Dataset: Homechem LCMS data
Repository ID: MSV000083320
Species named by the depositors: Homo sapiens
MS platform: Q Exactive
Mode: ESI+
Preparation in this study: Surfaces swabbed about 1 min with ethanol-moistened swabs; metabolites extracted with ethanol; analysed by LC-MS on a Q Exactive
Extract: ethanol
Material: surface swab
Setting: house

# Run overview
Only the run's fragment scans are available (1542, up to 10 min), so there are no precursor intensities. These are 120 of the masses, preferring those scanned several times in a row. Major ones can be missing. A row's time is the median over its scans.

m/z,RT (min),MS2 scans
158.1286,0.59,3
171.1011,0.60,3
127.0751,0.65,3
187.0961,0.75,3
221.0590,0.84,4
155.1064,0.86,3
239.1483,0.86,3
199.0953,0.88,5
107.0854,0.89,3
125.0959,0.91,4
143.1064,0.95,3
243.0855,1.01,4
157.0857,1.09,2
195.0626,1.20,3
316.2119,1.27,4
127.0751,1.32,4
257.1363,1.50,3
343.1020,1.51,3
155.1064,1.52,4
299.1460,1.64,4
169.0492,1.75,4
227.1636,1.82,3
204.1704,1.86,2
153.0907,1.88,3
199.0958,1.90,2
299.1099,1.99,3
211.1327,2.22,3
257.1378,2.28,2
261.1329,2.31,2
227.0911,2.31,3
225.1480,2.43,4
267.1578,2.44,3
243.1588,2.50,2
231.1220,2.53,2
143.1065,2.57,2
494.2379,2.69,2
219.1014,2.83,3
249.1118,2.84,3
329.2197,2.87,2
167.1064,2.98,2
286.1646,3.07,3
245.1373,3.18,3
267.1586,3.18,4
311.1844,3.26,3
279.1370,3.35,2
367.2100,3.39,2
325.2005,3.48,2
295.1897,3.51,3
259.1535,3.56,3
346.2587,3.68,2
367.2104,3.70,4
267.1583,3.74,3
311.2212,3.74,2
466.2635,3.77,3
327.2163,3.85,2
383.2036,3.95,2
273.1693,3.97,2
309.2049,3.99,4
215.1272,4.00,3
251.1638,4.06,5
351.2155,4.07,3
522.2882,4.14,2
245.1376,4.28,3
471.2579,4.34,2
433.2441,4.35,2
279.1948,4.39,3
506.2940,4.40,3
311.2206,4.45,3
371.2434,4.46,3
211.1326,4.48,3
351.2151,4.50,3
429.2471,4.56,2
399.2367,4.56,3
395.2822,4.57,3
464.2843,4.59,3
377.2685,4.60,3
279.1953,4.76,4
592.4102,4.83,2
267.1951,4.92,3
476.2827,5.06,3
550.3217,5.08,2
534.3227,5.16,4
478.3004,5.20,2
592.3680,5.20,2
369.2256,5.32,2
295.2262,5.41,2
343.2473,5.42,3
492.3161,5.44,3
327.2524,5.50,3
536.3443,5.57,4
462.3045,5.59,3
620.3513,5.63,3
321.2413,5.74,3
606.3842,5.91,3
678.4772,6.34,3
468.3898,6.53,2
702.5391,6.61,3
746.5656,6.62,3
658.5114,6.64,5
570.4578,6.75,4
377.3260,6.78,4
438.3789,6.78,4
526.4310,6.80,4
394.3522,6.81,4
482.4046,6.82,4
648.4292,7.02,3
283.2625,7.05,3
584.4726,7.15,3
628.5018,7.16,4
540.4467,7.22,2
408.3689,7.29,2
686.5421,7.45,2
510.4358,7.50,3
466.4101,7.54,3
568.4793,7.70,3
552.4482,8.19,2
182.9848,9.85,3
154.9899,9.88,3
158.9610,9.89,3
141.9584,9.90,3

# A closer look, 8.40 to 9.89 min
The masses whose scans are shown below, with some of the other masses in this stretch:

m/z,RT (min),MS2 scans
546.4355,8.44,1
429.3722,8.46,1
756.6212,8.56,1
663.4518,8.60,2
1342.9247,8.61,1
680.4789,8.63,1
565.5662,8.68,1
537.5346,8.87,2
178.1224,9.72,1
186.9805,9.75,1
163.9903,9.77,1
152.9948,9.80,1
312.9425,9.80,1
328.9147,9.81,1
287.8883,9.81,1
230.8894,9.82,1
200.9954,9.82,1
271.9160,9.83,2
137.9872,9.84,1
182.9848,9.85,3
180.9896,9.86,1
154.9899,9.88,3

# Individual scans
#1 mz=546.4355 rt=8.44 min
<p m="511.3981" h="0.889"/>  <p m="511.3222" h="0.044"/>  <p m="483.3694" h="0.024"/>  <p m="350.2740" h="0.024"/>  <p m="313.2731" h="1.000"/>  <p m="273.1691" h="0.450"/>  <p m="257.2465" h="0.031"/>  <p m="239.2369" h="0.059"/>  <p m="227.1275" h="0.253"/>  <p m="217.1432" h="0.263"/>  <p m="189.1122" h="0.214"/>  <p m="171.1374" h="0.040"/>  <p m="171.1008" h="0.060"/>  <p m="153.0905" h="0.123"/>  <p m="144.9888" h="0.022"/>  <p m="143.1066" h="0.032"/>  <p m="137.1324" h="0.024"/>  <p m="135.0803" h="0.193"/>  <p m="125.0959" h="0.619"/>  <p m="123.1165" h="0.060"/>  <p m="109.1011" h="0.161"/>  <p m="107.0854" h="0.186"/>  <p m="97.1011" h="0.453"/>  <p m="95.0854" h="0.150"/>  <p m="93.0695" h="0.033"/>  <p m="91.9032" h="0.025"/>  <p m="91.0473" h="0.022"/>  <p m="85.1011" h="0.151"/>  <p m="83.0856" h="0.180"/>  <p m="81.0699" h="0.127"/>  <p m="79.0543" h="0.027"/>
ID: C30H60NO7+; most likely C30H56O7 as [M+NH4]+. No structure assigned. Class: Glycerolipids.
Chance of each structure for C30H56O7 [M+NH4]+:
CCCCCCCCCCCCCCCC(=O)OCC(CO)OC(=O)CCCCCCCC(=O)OCC (in silico), p=6%
CCCCCCCCCCCCCCCC(=O)OC(CO)COC(=O)CCCCCCCC(=O)OCC (in silico), p=6%
CCCCCCCCCCCCCCCC(=O)OCC(O)COC(=O)CCCCCCCC(=O)OCC (in silico), p=4%
other, p=84%
Peak formulas, by exact mass:
81.0699 C6H9+
83.0856 C6H11+
85.1011 C6H13+
95.0854 C7H11+
97.1011 C7H13+
107.0854 C8H11+
109.1011 C8H13+
123.1165 C9H15+
153.0905 C9H13O2+
171.1008 C9H15O3+
189.1122 C9H17O4+
217.1432 C11H21O4+
227.1275 C12H19O4+
239.2369 C16H31O+
273.1691 C14H25O5+
313.2731 C19H37O3+
511.3981 C30H55O6+

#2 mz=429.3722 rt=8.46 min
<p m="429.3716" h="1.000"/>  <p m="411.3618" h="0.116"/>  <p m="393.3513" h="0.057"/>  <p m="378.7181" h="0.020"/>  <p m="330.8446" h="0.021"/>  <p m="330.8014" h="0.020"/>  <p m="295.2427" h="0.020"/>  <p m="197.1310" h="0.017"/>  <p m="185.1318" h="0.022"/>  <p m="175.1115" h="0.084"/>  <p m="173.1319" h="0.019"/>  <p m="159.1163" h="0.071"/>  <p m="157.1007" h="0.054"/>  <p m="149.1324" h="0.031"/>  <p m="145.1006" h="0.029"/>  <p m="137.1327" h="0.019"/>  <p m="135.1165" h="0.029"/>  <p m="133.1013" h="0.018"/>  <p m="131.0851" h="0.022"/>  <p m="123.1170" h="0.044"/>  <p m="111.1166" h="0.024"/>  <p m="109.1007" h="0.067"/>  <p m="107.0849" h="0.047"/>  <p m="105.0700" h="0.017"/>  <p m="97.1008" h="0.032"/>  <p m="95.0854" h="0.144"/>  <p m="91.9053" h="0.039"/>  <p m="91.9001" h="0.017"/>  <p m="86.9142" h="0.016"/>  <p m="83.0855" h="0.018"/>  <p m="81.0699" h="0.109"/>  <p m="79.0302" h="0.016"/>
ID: C29H49O2+; most likely C29H48O2 as [M+H]+. No structure assigned. Class: Steroids and steroid derivatives.
Chance of each structure for C29H48O2 [M+H]+:
CCC(CCC(C)C1CCC2C3C(=O)C=C4CC(O)CCC4(C)C3CCC12C)C(C)C, p=46%
Stigmastane-3,6-dione, CCC(CCC(C)C1CCC2C3CC(=O)C4CC(=O)CCC4(C)C3CCC12C)C(C)C, p=8%
CCC(CCC(C)C1CCC2C3C(C=O)=C4CC(O)CCC4(C)C3CCC12C)C(C)C, p=4%
CCC(CCC(C)C1CCC2C3C(=O)C(=O)C4CCCCC4(C)C3CCC12C)C(C)C, p=3%
other, p=39%
Peak formulas, by exact mass:
81.0699 C6H9+
83.0855 C6H11+
95.0854 C7H11+
97.1008 C7H13+
105.0700 C8H9+
107.0849 C8H11+
109.1007 C8H13+
111.1166 C8H15+
123.1170 C9H15+
131.0851 C10H11+
133.1013 C10H13+
135.1165 C10H15+
137.1327 C10H17+
145.1006 C11H13+
149.1324 C11H17+
157.1007 C12H13+
159.1163 C12H15+
173.1319 C13H17+
175.1115 C12H15O+
185.1318 C14H17+
393.3513 C29H45+
411.3618 C29H47O+
429.3716 C29H49O2+ (precursor)

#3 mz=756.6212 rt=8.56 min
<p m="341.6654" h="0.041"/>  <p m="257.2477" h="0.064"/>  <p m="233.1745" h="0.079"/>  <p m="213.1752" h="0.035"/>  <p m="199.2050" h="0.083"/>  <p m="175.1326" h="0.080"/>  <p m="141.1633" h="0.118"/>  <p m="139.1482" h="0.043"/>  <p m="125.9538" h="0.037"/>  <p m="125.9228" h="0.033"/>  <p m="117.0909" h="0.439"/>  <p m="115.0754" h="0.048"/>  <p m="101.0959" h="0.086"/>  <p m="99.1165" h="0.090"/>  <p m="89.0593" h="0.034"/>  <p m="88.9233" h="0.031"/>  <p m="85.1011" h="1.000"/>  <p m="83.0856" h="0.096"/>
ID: C40H86NO11+; most likely C40H82O11 as [M+NH4]+. No structure assigned. A better scan would help confirm this.
Peak formulas, by exact mass:
83.0856 C6H11+
85.1011 C6H13+
99.1165 C7H15+
101.0959 C6H13O+
115.0754 C6H11O2+
117.0909 C6H13O2+
139.1482 C10H19+
141.1633 C10H21+
175.1326 C9H19O3+
199.2050 C13H27O+
233.1745 C12H25O4+
257.2477 C16H33O2+

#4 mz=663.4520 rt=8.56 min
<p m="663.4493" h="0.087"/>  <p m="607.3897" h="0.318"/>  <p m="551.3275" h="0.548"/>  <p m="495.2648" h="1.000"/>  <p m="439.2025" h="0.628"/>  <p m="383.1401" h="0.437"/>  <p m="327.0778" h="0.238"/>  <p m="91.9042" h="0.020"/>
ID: C42H63O4P, seen as [M+H]+. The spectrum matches Tris(2,4-di-tert-butylphenyl)phosphate, CC(C)(C)c1ccc(OP(=O)(Oc2ccc(C(C)(C)C)cc2C(C)(C)C)Oc2ccc(C(C)(C)C)cc2C(C)(C)C)c(C(C)(C)C)c1 (MSI level 2). Belongs to Organic acids and derivatives > Organic phosphoric acids and derivatives.
Peak formulas, by exact mass:
383.1401 C22H24O4P+
439.2025 C26H32O4P+
495.2648 C30H40O4P+
551.3275 C34H48O4P+
607.3897 C38H56O4P+
663.4493 C42H64O4P+ (precursor)

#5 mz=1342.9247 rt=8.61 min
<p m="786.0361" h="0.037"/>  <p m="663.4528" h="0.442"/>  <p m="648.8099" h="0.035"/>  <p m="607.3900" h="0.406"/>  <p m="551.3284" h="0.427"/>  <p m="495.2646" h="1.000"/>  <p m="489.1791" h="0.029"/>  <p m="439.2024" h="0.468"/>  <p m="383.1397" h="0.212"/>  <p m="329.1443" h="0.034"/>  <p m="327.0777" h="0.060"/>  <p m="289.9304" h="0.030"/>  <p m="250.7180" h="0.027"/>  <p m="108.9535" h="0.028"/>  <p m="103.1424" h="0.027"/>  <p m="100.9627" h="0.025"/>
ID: Elutes with scan 4, and the two masses fit one molecule, C42H63O4P, as [M+H]+ there and [2M+NH4]+ here. [2M+NH4]+ of C42H63O4P; best candidate, uncertain: Tris(2,4-di-tert-butylphenyl)phosphate, CC(C)(C)c1ccc(OP(=O)(Oc2ccc(C(C)(C)C)cc2C(C)(C)C)Oc2ccc(C(C)(C)C)cc2C(C)(C)C)c(C(C)(C)C)c1. Another ion of the same compound would help confirm this.
Peak formulas, by exact mass:
327.0777 C18H16O4P+
383.1397 C22H24O4P+
439.2024 C26H32O4P+

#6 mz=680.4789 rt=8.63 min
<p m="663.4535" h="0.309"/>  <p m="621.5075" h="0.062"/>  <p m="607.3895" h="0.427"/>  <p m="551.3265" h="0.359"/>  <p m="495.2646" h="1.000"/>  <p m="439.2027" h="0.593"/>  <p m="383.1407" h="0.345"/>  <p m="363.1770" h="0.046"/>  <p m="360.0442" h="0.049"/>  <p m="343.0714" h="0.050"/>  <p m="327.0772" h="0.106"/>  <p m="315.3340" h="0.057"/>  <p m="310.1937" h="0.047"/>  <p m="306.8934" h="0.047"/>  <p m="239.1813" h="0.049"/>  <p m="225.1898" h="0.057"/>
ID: Elutes with scan 4, and the two masses fit one molecule, C42H63O4P, as [M+H]+ there and [M+NH4]+ here. [M+NH4]+ of C42H63O4P, probably Tris(2,4-di-tert-butylphenyl)phosphate, CC(C)(C)c1ccc(OP(=O)(Oc2ccc(C(C)(C)C)cc2C(C)(C)C)Oc2ccc(C(C)(C)C)cc2C(C)(C)C)c(C(C)(C)C)c1. Class: Organic phosphoric acids and derivatives.
Chance of each structure for C42H63O4P [M+NH4]+:
Tris(2,4-di-tert-butylphenyl)phosphate, CC(C)(C)c1ccc(OP(=O)(Oc2ccc(C(C)(C)C)cc2C(C)(C)C)Oc2ccc(C(C)(C)C)cc2C(C)(C)C)c(C(C)(C)C)c1, p=83%
other, p=17%
Peak formulas, by exact mass:
327.0772 C18H16O4P+
383.1407 C22H24O4P+
439.2027 C26H32O4P+
495.2646 C30H40O4P+
551.3265 C34H48O4P+
607.3895 C38H56O4P+
663.4535 C42H64O4P+

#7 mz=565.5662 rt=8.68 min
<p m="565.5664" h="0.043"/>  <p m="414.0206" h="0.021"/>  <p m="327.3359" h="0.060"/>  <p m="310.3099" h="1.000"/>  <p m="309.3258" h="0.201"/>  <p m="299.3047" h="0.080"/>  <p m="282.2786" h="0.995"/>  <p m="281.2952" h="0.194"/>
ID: [M+H]+ of C36H72N2O2; probably N-[2-(hexadecanoylamino)ethyl]octadecanamide, CCCCCCCCCCCCCCCCCC(=O)NCCNC(=O)CCCCCCCCCCCCCCC or a near isomer. Class: Fatty Acyls.
Peak formulas, by exact mass:
281.2952 C18H37N2+
282.2786 C18H36NO+
299.3047 C18H39N2O+
309.3258 C20H41N2+
310.3099 C20H40NO+
327.3359 C20H43N2O+
565.5664 C36H73N2O2+ (precursor)

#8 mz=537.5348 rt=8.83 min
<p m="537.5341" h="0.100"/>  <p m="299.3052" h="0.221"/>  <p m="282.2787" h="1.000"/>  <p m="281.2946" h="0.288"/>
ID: [M+H]+ of C34H68N2O2; probably N-[2-(hexadecanoylamino)ethyl]hexadecanamide, CCCCCCCCCCCCCCCC(=O)NCCNC(=O)CCCCCCCCCCCCCCC or a near isomer. Class: Fatty Acyls.
Peak formulas, by exact mass:
281.2946 C18H37N2+
282.2787 C18H36NO+
299.3052 C18H39N2O+
537.5341 C34H69N2O2+ (precursor)

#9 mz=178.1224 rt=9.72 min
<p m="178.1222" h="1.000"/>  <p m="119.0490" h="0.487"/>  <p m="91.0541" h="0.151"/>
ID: Composition C11H16NO+; not identified further.
Chance of each structure for C11H16NO [M]+:
trimethyl(phenacyl)azanium, C[N+](C)(C)CC(=O)c1ccccc1, p=28%
(2-formylphenyl)methyl-trimethylazanium, C[N+](C)(C)Cc1ccccc1C=O, p=18%
[(E)-2-(4-hydroxyphenyl)ethenyl]-trimethylazanium, C[N+](C)(C)C=Cc1ccc(O)cc1, p=13%
trimethyl-(4-methylbenzoyl)azanium, Cc1ccc(C(=O)[N+](C)(C)C)cc1, p=5%
other, p=36%
Peak formulas, by exact mass:
91.0541 C7H7+
119.0490 C8H7O+
178.1222 C11H16NO+ (precursor)

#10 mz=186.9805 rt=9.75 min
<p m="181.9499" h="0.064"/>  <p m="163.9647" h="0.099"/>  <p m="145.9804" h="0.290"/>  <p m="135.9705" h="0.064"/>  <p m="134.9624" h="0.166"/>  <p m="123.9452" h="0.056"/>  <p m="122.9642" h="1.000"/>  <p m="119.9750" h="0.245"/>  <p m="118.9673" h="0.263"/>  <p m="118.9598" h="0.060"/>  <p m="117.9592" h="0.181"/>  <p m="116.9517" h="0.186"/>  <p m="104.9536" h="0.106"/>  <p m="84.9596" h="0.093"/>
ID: Likely inorganic or metal-containing ion.

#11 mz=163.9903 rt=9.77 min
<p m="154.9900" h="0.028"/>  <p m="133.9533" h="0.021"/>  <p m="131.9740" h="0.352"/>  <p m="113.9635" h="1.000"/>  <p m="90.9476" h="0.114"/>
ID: Likely inorganic or metal-containing ion.

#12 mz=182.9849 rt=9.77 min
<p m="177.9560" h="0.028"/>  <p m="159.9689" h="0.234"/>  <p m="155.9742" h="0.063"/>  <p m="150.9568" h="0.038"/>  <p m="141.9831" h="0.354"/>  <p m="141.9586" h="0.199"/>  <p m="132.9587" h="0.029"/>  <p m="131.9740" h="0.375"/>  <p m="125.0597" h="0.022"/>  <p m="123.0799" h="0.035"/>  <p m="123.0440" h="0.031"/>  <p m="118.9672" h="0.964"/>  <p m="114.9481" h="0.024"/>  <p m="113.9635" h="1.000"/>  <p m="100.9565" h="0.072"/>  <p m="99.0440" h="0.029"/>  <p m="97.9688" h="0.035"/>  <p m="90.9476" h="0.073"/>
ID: Likely inorganic or metal-containing ion.

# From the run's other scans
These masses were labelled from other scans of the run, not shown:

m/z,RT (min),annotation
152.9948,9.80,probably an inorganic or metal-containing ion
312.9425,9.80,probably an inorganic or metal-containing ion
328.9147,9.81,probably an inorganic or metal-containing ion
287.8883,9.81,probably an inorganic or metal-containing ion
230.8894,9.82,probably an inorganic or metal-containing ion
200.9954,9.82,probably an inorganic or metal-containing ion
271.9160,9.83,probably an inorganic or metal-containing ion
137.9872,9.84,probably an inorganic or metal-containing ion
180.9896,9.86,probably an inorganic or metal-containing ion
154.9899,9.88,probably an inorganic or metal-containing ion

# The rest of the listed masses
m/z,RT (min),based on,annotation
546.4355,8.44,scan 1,probably C30H56O7 [M+NH4]+
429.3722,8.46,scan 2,probably C29H48O2 [M+H]+
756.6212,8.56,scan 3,probably C40H82O11 [M+NH4]+
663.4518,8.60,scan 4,"putatively Tris(2,4-di-tert-butylphenyl)phosphate, C42H63O4P [M+H]+, usually a lab contaminant"
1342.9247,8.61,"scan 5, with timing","probably [2M+NH4]+ of the molecule that gives 663.4518 (putatively Tris(2,4-di-tert-butylphenyl)phosphate), usually a lab contaminant"
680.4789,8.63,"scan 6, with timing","probably [M+NH4]+ of the molecule that gives 663.4518 (putatively Tris(2,4-di-tert-butylphenyl)phosphate), usually a lab contaminant"
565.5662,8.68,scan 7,"likely N-[2-(hexadecanoylamino)ethyl]octadecanamide or an isomer, C36H72N2O2 [M+H]+, usually a lab contaminant"
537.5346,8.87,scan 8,"likely N-[2-(hexadecanoylamino)ethyl]hexadecanamide or an isomer, C34H68N2O2 [M+H]+, usually a lab contaminant"
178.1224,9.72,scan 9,C11H16NO+
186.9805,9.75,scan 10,probably an inorganic or metal-containing ion
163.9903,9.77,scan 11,probably an inorganic or metal-containing ion
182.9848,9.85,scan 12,probably an inorganic or metal-containing ion

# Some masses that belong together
- At 8.60 min, 3 masses probably come from one molecule, putatively Tris(2,4-di-tert-butylphenyl)phosphate (C42H63O4P), usually a lab contaminant: 663.4518 [M+H]+, 680.4789 [M+NH4]+ and 1342.9247 [2M+NH4]+.